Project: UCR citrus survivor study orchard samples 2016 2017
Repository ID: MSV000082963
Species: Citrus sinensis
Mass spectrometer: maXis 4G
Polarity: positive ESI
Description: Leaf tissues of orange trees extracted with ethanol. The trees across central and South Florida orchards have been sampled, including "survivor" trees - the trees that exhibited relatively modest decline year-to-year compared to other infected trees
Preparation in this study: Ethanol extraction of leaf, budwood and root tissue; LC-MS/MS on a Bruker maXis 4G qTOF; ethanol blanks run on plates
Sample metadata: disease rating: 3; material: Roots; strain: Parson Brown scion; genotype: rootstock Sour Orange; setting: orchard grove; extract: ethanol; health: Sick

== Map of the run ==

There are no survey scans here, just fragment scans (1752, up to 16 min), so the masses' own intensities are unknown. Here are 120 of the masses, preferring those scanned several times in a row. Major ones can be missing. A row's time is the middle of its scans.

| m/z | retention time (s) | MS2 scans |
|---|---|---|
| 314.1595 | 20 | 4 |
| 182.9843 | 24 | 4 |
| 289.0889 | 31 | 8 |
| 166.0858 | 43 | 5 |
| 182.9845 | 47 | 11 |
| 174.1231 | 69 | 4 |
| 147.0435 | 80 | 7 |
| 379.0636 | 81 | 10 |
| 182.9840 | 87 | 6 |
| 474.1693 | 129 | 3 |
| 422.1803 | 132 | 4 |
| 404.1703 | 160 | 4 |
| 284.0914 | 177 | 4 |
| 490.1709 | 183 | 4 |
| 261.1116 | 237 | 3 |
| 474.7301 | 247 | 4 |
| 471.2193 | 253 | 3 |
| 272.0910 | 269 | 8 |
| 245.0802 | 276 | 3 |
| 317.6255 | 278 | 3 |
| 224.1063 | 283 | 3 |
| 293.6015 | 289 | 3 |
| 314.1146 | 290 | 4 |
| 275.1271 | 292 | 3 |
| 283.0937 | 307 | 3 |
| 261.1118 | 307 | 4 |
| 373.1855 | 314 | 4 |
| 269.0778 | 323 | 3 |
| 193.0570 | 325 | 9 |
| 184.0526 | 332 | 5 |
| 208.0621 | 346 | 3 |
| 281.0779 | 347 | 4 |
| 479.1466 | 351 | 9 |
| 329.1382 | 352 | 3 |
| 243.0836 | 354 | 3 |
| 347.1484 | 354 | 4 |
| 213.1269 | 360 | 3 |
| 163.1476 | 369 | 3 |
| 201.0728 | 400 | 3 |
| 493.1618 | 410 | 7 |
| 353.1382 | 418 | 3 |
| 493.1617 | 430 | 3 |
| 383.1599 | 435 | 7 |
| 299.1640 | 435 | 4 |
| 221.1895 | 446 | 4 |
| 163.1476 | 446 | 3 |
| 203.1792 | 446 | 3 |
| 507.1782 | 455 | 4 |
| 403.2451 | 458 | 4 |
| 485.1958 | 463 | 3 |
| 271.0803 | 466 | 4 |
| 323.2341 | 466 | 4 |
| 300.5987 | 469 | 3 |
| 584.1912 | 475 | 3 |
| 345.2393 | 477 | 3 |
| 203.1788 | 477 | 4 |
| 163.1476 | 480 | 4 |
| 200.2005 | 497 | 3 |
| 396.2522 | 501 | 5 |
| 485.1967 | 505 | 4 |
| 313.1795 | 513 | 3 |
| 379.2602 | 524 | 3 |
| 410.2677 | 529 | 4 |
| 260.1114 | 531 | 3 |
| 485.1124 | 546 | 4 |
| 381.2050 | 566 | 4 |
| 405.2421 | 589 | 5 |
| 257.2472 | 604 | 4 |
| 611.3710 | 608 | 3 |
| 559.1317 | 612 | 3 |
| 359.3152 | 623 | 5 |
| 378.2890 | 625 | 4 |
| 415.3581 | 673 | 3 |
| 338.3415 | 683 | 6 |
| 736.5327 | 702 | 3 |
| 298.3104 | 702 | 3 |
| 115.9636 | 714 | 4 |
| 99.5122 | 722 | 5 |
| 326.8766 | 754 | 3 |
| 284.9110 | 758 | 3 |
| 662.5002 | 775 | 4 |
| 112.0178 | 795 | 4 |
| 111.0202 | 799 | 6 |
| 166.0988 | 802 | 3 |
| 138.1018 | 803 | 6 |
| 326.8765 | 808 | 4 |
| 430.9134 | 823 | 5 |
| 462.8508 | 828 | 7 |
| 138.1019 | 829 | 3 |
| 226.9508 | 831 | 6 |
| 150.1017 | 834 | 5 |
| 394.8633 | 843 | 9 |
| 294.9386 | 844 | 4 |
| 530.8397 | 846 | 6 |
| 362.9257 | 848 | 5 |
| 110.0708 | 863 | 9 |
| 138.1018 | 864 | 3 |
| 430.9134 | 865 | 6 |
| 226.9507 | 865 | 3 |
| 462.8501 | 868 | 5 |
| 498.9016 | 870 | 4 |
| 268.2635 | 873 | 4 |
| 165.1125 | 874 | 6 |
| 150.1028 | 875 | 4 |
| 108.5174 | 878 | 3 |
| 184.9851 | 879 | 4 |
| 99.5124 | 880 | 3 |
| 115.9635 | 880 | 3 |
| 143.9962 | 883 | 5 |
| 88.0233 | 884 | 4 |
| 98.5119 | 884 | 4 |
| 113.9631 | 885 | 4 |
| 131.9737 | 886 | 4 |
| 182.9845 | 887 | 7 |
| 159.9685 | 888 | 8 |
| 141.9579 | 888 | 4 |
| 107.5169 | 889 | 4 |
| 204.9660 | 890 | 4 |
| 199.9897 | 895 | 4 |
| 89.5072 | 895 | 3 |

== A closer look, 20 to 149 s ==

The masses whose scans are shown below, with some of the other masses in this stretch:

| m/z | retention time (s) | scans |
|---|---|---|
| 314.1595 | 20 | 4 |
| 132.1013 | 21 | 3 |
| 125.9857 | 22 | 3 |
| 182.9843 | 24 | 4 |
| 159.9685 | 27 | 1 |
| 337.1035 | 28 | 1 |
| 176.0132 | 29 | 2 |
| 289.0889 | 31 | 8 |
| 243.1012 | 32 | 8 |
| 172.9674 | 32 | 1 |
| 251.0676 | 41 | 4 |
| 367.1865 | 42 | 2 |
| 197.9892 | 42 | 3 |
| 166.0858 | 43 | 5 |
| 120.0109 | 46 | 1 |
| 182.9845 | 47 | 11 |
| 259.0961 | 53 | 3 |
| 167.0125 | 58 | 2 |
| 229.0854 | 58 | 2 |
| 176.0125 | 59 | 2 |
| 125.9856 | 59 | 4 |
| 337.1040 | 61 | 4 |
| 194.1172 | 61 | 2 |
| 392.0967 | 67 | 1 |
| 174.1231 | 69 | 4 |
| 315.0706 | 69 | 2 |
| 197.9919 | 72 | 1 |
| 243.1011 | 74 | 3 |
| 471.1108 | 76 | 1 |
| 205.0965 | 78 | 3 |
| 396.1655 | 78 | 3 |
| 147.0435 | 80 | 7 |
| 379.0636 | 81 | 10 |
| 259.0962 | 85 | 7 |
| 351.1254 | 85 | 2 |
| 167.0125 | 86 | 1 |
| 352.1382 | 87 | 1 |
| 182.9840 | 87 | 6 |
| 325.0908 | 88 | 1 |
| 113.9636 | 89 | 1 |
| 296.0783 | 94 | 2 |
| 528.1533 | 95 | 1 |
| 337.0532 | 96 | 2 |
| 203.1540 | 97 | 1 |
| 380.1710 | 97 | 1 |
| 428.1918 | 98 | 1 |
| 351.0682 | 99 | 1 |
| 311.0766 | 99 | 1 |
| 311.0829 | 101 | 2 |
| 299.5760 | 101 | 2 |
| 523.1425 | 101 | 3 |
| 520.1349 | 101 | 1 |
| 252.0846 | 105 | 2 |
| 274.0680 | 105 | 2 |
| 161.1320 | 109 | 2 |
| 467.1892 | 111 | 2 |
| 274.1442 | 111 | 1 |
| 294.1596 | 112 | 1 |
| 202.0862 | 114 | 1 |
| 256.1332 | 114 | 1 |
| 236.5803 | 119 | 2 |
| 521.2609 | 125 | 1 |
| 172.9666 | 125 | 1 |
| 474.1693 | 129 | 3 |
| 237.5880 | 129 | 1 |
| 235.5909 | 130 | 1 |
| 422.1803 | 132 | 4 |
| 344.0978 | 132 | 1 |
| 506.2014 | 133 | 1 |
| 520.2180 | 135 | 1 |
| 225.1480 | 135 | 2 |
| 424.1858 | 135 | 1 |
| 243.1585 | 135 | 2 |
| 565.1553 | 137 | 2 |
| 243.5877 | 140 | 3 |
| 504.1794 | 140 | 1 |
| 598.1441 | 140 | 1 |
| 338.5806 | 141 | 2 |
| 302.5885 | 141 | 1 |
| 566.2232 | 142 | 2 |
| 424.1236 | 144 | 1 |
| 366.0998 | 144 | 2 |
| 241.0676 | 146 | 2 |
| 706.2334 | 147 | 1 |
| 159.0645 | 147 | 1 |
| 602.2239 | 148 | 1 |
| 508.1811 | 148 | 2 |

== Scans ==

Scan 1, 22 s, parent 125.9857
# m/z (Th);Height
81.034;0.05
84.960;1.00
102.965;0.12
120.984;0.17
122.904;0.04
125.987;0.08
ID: Reads as calcium adduct ion (CaC3H4NO2+).

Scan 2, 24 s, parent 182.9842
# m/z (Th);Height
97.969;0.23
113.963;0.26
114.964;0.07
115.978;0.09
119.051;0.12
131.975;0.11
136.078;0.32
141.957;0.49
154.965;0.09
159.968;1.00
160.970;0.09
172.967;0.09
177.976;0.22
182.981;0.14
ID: Reads as inorganic or metal-containing ion.

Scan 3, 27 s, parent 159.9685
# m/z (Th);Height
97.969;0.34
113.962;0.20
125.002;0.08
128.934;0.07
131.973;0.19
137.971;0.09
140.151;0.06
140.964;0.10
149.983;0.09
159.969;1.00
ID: Neutral losses: CO to 131.973, CH2O2 to 113.962.

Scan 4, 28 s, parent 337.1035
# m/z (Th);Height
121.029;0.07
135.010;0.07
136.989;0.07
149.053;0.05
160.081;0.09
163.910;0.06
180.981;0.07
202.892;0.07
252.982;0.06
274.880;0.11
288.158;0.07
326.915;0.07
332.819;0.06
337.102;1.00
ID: Tentative composition C18H18NaO5+. This ion alone may not settle the call.

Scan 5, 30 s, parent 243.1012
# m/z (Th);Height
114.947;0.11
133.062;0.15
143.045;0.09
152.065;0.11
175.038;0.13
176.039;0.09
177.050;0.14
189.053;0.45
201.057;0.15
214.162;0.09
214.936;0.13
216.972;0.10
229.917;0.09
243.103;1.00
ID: Ion formula C15H15O3+; adduct and structure open.

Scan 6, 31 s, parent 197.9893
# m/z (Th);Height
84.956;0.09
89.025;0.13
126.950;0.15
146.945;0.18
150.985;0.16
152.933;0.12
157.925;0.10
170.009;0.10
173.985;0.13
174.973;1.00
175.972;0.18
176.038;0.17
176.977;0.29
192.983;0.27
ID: Reads as inorganic or metal-containing ion. This scan alone may not settle the call.

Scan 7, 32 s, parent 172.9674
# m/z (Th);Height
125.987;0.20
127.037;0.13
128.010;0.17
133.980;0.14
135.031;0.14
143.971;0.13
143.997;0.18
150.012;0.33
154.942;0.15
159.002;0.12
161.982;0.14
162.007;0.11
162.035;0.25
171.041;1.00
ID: No annotation.

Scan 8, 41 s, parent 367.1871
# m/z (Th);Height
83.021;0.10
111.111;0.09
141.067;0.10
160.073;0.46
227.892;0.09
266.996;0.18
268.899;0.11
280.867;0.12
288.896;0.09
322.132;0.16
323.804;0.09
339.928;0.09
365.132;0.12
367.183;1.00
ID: Ion formula C18H27N2O6+; adduct and structure open. This scan alone may not settle the call.

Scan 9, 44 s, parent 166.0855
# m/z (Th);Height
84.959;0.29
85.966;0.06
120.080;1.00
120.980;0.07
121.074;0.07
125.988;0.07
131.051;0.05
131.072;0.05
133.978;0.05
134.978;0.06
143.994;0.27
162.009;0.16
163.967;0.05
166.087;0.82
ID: Likely Phenylalanine, NC(Cc1ccccc1)C(=O)O (C9H11NO2, [M+H]+). This scan alone may not settle the call.
Annotated peaks: 120.080: C8H10N+ phenylalanine immonium | 166.087: precursor
Chance of each structure for C9H11NO2 [M+H]+: Phenylalanine, NC(Cc1ccccc1)C(=O)O (0.78) | none of these (0.22)

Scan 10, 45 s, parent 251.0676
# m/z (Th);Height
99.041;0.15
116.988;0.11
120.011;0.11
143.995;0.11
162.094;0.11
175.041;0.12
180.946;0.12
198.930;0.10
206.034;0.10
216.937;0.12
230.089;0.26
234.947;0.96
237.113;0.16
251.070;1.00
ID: Ion formula C14H12NaO3+; adduct and structure open. This ion alone may not settle the call. Some main peaks are unassigned, so the spectrum may be mixed.

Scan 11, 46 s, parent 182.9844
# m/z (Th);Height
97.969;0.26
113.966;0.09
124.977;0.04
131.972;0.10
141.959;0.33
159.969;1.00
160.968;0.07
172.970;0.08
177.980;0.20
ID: Reads as inorganic or metal-containing ion.

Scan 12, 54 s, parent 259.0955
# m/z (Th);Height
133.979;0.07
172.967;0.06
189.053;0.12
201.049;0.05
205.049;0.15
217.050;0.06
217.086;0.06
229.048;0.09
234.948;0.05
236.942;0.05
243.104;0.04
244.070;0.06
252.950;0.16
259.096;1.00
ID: Tentative composition C15H15O4+.

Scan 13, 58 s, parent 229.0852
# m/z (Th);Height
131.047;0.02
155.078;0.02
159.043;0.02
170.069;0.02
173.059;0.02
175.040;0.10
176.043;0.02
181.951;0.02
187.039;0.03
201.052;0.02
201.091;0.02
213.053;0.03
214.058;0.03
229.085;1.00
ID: Ion formula C14H13O3+; adduct and structure open.

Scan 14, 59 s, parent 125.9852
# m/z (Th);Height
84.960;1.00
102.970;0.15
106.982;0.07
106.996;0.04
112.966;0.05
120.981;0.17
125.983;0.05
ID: Reads as calcium adduct ion (CaC3H4NO2+).

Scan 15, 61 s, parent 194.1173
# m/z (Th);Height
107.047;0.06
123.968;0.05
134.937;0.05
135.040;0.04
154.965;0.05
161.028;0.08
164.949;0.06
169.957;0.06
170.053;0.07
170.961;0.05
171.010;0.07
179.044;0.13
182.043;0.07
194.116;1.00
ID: Tentative composition C11H16NO2+. This scan alone may not settle the call.

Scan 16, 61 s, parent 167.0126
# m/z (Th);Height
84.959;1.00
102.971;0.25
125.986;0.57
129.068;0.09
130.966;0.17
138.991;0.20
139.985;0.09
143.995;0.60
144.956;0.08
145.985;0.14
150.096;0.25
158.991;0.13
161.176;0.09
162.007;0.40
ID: Reads as inorganic or metal-containing ion.

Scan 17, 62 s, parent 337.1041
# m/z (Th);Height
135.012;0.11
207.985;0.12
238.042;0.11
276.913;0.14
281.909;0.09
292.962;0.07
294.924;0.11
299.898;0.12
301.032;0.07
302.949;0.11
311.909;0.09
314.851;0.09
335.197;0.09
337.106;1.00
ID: Tentative composition C18H18NaO5+. This scan alone may not settle the call.

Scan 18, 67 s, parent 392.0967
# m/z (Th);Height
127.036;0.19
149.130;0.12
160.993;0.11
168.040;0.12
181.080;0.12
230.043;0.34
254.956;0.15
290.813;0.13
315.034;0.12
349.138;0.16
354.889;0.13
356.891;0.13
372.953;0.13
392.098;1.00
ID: Ion formula C16H19NNaO9+; adduct and structure open. This scan alone may not settle the call.

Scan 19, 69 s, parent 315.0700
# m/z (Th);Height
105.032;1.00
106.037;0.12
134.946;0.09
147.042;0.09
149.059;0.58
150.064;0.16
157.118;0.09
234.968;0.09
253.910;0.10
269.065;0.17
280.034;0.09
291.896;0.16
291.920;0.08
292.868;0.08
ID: Ion C14H11N4O5+, likely [M+H]+ of C14H10N4O5; structure open. This scan alone may not settle the call.
Annotated peaks: 105.032: C7H5O+ | 269.065: C13H9N4O3+ (CH2O2 lost)

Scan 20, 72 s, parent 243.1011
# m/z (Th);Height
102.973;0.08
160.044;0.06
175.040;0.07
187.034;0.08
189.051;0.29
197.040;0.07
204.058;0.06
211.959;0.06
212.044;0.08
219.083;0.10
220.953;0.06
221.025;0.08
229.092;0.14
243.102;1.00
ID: Ion formula C15H15O3+; adduct and structure open. This scan alone may not settle the call.

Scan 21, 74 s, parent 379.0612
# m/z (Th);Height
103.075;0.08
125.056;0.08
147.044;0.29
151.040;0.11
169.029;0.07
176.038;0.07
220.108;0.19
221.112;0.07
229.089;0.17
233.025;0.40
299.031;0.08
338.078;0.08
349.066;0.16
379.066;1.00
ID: Tentative composition C15H16NaO10+. This scan alone may not settle the call.

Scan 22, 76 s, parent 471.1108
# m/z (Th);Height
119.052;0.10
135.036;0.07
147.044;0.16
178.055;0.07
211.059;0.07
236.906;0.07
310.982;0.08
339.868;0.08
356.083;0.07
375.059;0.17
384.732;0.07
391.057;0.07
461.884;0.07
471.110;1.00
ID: Tentative composition C18H24NaO13+. This ion alone may not settle the call.

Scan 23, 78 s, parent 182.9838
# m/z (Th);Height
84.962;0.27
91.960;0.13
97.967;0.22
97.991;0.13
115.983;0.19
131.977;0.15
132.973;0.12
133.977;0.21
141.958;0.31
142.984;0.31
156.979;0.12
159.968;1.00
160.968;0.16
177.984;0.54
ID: Reads as inorganic or metal-containing ion. This scan alone may not settle the call.

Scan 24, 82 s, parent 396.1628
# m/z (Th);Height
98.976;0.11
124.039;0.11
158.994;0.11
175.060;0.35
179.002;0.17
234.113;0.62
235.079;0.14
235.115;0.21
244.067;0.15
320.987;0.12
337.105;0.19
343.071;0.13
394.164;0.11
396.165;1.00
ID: Ion formula C19H26NO8+; adduct and structure open. This scan alone may not settle the call.

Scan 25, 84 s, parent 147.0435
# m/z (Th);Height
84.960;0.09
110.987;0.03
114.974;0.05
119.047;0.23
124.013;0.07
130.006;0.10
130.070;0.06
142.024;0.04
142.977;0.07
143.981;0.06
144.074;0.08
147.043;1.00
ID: Ion formula C9H7O2+; adduct and structure open. This scan alone may not settle the call.

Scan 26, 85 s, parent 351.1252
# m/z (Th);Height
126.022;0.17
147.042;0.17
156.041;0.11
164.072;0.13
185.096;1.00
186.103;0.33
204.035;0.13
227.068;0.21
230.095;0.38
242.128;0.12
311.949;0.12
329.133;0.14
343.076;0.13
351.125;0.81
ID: Tentative composition C14H23O10+. This scan alone may not settle the call.

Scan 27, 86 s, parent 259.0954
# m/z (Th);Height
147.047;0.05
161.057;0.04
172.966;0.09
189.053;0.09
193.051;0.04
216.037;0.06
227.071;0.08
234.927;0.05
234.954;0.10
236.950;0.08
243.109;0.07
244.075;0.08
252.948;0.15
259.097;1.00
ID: Ion formula C15H15O4+; adduct and structure open. This scan alone may not settle the call.

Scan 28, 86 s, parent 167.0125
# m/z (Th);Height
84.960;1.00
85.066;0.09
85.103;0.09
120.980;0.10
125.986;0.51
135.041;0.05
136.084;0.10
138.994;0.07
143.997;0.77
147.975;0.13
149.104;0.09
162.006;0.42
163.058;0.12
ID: Reads as inorganic or metal-containing ion.

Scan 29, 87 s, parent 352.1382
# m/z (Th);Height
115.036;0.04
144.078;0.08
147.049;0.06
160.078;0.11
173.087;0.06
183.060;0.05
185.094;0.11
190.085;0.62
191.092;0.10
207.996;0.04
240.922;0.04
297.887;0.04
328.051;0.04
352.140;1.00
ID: Ion C17H22NO7+, likely [M+H]+ of C17H21NO7; structure open. This scan alone may not settle the call.
Annotated peaks: 190.085: C11H12NO2+ | 191.092: C8H15O5+ | 352.140: precursor
Chance of each structure for C17H21NO7 [M+H]+: Cn1c(=O)cc(COC2OC(CO)C(O)C(O)C2O)c2ccccc21 (in silico) (0.07) | Cn1c(COC2OC(CO)C(O)C(O)C2O)cc(=O)c2ccccc21 (in silico) (0.06) | none of these (0.87)

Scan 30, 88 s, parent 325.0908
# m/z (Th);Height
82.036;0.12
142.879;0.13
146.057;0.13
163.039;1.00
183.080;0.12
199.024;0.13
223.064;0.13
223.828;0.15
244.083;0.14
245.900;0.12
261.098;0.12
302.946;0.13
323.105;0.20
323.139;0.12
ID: Tentative composition C15H17O8+. This scan alone may not settle the call. Some main peaks are unassigned, so the spectrum may be mixed.

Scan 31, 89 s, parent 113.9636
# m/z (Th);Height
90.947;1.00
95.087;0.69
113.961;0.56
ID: Reads as inorganic or metal-containing ion. This scan alone may not settle the call.

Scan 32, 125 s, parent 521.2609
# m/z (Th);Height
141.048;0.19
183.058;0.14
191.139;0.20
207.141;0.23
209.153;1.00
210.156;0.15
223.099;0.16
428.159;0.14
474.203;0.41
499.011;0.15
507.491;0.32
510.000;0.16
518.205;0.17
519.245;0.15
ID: Tentative composition C24H41O12+. This scan alone may not settle the call. Some main peaks are unassigned, so the spectrum may be mixed.

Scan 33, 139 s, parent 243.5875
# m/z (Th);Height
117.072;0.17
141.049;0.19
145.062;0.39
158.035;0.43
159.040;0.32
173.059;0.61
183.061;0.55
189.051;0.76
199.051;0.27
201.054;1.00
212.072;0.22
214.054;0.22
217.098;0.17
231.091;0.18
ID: No annotation.

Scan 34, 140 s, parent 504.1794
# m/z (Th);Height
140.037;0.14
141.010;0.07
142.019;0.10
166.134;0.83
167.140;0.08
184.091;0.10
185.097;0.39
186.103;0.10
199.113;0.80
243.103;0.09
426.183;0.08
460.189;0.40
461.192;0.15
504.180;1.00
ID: Candidate ion formulas, none certain: C24H30N3O7S+ 0.11. Neutral losses: CO2 to 460.189.

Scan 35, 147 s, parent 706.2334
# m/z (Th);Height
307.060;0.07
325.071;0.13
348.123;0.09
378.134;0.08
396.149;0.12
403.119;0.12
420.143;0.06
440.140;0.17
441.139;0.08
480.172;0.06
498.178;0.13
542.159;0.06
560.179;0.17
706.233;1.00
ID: Candidate ion formulas, none certain: C33H40NO16+ 0.33. Neutral losses: C6H10O4 to 560.179.

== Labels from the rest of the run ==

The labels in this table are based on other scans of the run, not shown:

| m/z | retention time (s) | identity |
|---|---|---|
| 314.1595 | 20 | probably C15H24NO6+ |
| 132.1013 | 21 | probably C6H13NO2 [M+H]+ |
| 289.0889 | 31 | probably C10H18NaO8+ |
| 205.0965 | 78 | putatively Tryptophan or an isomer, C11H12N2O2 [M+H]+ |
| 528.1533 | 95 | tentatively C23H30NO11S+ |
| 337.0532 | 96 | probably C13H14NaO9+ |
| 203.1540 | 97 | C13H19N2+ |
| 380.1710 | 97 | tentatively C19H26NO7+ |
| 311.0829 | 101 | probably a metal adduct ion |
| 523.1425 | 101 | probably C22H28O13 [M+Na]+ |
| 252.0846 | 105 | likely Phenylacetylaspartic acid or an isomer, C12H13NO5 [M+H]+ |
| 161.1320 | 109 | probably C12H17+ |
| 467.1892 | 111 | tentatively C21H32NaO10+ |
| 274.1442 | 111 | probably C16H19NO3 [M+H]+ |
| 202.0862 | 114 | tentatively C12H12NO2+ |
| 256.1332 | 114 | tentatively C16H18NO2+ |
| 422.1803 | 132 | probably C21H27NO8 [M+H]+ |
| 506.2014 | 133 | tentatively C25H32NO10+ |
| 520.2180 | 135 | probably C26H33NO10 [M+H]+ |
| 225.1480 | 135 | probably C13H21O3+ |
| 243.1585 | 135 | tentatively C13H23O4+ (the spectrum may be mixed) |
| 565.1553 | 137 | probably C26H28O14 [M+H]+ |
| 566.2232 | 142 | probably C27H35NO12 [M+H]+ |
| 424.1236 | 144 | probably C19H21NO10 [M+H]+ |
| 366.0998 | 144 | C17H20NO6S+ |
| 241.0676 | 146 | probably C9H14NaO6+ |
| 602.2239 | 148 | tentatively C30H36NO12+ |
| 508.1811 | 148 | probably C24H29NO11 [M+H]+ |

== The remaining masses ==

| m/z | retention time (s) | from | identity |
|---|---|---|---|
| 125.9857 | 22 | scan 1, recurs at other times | probably a calcium adduct ion (perhaps background, or a peak's tail) |
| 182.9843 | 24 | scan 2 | probably an inorganic or metal-containing ion |
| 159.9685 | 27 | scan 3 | unassigned |
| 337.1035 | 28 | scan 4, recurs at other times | tentatively C18H18NaO5+ (perhaps background, or a peak's tail) |
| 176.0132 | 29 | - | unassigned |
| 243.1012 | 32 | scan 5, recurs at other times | probably C15H15O3+ (perhaps background, or a peak's tail) |
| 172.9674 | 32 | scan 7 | unassigned |
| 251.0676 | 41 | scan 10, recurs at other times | probably C14H12NaO3+ (the spectrum may be mixed) (perhaps background, or a peak's tail) |
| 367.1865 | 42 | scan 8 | probably C18H27N2O6+ |
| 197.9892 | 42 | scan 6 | probably an inorganic or metal-containing ion |
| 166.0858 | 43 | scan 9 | likely Phenylalanine, C9H11NO2 [M+H]+ |
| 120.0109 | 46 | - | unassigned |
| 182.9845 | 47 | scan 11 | probably an inorganic or metal-containing ion |
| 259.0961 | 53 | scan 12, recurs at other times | tentatively C15H15O4+ (perhaps background, or a peak's tail) |
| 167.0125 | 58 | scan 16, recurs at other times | probably an inorganic or metal-containing ion (perhaps background, or a peak's tail) |
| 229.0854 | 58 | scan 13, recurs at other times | probably C14H13O3+ (perhaps background, or a peak's tail) |
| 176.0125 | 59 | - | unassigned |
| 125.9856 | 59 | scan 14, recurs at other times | probably a calcium adduct ion (perhaps background, or a peak's tail) |
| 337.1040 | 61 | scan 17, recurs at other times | tentatively C18H18NaO5+ (perhaps background, or a peak's tail) |
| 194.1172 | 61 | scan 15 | tentatively C11H16NO2+ |
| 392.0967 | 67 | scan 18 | probably C16H19NNaO9+ |
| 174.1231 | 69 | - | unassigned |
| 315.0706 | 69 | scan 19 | probably C14H10N4O5 [M+H]+ |
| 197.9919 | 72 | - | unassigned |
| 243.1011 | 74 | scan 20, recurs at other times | probably C15H15O3+ (perhaps background, or a peak's tail) |
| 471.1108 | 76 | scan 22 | tentatively C18H24NaO13+ |
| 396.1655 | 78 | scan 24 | probably C19H26NO8+ |
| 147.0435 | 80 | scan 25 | probably C9H7O2+ |
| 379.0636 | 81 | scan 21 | tentatively C15H16NaO10+ |
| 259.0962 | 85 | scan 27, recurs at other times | probably C15H15O4+ (perhaps background, or a peak's tail) |
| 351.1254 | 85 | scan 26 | tentatively C14H23O10+ |
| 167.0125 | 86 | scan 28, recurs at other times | probably an inorganic or metal-containing ion (perhaps background, or a peak's tail) |
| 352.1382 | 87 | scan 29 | probably C17H21NO7 [M+H]+ |
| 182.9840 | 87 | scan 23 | probably an inorganic or metal-containing ion |
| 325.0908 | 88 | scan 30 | tentatively C15H17O8+ (the spectrum may be mixed) |
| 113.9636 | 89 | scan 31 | probably an inorganic or metal-containing ion |
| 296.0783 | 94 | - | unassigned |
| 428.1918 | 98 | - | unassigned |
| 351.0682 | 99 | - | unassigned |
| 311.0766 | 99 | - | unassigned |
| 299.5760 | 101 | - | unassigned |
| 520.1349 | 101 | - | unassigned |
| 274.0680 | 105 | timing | probably [M+Na]+ of the molecule that gives 252.0846 (likely Phenylacetylaspartic acid or an isomer) |
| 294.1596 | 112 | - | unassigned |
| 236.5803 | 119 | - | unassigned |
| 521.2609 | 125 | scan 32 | tentatively C24H41O12+ (the spectrum may be mixed) |
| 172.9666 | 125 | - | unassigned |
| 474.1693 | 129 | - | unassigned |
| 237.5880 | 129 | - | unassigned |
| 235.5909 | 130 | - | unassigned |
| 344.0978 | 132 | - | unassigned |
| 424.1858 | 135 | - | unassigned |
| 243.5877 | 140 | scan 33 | unassigned |
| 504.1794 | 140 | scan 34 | unassigned |
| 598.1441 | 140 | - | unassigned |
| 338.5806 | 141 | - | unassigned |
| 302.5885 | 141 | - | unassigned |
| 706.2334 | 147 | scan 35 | unassigned |
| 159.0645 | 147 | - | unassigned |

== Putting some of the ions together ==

- At 105 s, 2 masses probably come from one molecule, likely Phenylacetylaspartic acid or an isomer (C12H13NO5): 252.0846 [M+H]+ and 274.0680 [M+Na]+.